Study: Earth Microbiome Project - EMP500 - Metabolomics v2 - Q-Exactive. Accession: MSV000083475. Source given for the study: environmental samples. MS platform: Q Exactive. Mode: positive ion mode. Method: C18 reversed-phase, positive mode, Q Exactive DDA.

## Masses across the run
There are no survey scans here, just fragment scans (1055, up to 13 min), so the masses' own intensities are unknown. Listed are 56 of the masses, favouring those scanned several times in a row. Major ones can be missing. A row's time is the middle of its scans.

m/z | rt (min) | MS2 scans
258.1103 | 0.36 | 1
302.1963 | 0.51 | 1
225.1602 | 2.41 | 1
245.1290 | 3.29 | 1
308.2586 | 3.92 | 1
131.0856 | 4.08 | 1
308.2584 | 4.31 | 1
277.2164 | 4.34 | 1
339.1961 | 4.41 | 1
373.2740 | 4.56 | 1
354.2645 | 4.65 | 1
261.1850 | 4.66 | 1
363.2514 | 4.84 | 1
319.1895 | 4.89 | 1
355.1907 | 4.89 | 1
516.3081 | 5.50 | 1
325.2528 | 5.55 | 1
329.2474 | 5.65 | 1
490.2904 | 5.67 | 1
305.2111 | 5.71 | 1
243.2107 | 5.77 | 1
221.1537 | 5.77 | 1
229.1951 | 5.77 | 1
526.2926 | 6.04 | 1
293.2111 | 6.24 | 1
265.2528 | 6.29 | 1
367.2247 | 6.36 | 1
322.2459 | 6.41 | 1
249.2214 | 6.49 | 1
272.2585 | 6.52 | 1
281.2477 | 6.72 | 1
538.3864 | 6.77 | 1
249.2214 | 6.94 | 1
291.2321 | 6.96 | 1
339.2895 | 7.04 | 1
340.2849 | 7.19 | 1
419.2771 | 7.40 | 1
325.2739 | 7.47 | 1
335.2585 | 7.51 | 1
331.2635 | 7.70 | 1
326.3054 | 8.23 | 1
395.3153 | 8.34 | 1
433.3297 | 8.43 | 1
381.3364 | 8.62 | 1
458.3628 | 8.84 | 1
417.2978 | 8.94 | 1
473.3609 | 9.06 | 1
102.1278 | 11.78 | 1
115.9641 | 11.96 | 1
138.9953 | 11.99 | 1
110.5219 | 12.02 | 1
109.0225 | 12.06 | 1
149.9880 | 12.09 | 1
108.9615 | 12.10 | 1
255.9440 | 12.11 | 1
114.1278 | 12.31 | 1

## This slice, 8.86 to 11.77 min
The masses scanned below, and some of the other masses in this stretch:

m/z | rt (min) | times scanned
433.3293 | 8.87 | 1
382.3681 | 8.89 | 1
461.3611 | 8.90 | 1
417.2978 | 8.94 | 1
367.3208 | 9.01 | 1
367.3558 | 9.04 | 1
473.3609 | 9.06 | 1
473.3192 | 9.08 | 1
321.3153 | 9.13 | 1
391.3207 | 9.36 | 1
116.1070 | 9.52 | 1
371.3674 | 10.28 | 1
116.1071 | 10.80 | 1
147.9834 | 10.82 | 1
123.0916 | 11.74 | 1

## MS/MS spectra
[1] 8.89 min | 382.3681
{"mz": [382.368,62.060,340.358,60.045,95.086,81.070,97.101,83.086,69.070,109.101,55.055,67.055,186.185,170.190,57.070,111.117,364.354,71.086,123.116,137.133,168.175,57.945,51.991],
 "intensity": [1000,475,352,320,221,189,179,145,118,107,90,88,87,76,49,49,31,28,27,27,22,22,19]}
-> Level 3: NAE 22:1 | C24H47NO2 | [M+H]+.
Peak assignments: 382.368 C24H48NO2+ (precursor) | 340.358 C22H46NO+ (C2H2O lost) | 186.185 C11H24NO+ (C13H24O lost) | 170.190 C11H24N+ | 168.175 C11H22N+ | 137.133 C10H17+ | 123.116 C9H15+ | 111.117 C8H15+ | 109.101 C8H13+ | 97.101 C7H13+ | 95.086 C7H11+ | 83.086 C6H11+ | 81.070 C6H9+ | 71.086 C5H11+ | 69.070 C5H9+ | 67.055 C5H7+ | 62.060 C2H8NO+ | 60.045 C2H6NO+ | 57.070 C4H9+ | 55.055 C4H7+

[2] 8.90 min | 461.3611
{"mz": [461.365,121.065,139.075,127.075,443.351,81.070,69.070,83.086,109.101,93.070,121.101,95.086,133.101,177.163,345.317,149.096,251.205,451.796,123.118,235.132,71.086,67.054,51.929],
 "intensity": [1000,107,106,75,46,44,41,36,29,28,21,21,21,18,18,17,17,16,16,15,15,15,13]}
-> The ion is C29H49O4+.
Peak assignments: 461.365 C29H49O4+ (precursor) | 443.351 C29H47O3+ (H2O lost) | 235.132 C14H19O3+ | 149.096 C10H13O+ | 139.075 C8H11O2+ | 127.075 C7H11O2+ | 123.118 C9H15+ | 121.065 C8H9O+ | 109.101 C8H13+ | 95.086 C7H11+ | 93.070 C7H9+ | 83.086 C6H11+ | 81.070 C6H9+ | 71.086 C5H11+ | 69.070 C5H9+ | 67.054 C5H7+

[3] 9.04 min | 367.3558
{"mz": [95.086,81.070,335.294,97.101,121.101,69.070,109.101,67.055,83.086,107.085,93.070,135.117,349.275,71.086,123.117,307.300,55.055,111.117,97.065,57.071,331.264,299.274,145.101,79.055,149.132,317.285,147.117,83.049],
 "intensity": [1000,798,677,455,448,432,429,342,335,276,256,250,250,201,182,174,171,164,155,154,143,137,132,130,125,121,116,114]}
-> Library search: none. No confident formula. By mass alone: 149.132 C11H17+, 123.117 C9H15+, 111.117 C8H15+, 109.101 C8H13+, 107.085 C8H11+, 97.101 C7H13+, 97.065 C6H9O+, 95.086 C7H11+, 93.070 C7H9+, 83.086 C6H11+, 83.049 C5H7O+, 81.070 C6H9+, 79.055 C6H7+, 71.086 C5H11+, 69.070 C5H9+, 67.055 C5H7+.

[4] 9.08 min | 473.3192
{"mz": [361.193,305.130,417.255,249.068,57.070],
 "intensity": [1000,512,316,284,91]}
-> Likely formula C29H45O3P ([M+H]+, ion C29H46O3P+). Class: Benzene and substituted derivatives.
Peak assignments: 417.255 C25H38O3P+ (C4H8 lost) | 361.193 C21H30O3P+ (C8H16 lost) | 305.130 C17H22O3P+ (C12H24 lost) | 249.068 C13H14O3P+ | 57.070 C4H9+
Candidates for C29H45O3P [M+H]+, with the chance of each: CC(C)(C)c1ccc(OP(C)(=O)Oc2ccc(C(C)(C)C)cc2C(C)(C)C)c(C(C)(C)C)c1 (0.25) | bis(2,4-ditert-butylphenyl) methyl phosphite, COP(Oc1ccc(C(C)(C)C)cc1C(C)(C)C)Oc1ccc(C(C)(C)C)cc1C(C)(C)C (0.14) | Cc1cc(C(C)(C)C)c(OP(O)Oc2ccc(C(C)(C)C)cc2C(C)(C)C)c(C(C)(C)C)c1 (0.11) | other (0.50)

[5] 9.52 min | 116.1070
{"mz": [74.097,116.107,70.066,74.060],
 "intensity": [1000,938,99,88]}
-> The ion is C6H14NO+.
Peak assignments: 116.107 C6H14NO+ (precursor) | 74.097 C4H12N+ (C2H2O lost) | 74.060 C3H8NO+ (C3H6 lost) | 70.066 C4H8N+ (C2H6O lost)

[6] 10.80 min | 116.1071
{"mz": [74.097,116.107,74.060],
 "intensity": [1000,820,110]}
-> The ion is C6H14NO+. Class: Carboxylic acids and derivatives.
Peak assignments: 116.107 C6H14NO+ (precursor) | 74.097 C4H12N+ (C2H2O lost) | 74.060 C3H8NO+ (C3H6 lost)

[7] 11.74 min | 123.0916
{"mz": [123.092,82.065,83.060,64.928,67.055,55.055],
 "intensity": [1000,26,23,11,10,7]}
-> The ion is C7H11N2+.
Peak assignments: 123.092 C7H11N2+ (precursor) | 83.060 C4H7N2+ (C3H4 lost) | 82.065 C5H8N+ (C2H3N lost) | 67.055 C5H7+ (C2H4N2 lost) | 55.055 C4H7+ (C3H4N2 lost)

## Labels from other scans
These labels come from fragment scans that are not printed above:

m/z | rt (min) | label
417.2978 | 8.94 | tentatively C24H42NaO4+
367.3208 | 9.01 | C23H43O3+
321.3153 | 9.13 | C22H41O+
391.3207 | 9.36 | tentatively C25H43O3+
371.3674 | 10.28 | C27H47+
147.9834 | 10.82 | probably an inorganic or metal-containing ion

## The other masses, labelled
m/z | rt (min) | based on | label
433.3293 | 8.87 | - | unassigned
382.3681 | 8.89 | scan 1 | NAE 22:1, C24H47NO2 [M+H]+
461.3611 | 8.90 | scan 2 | C29H49O4+
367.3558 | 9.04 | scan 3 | unassigned
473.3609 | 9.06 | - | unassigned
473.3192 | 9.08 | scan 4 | probably C29H45O3P [M+H]+
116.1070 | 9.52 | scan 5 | C6H14NO+
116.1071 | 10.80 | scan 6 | C6H14NO+
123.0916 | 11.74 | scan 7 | C7H11N2+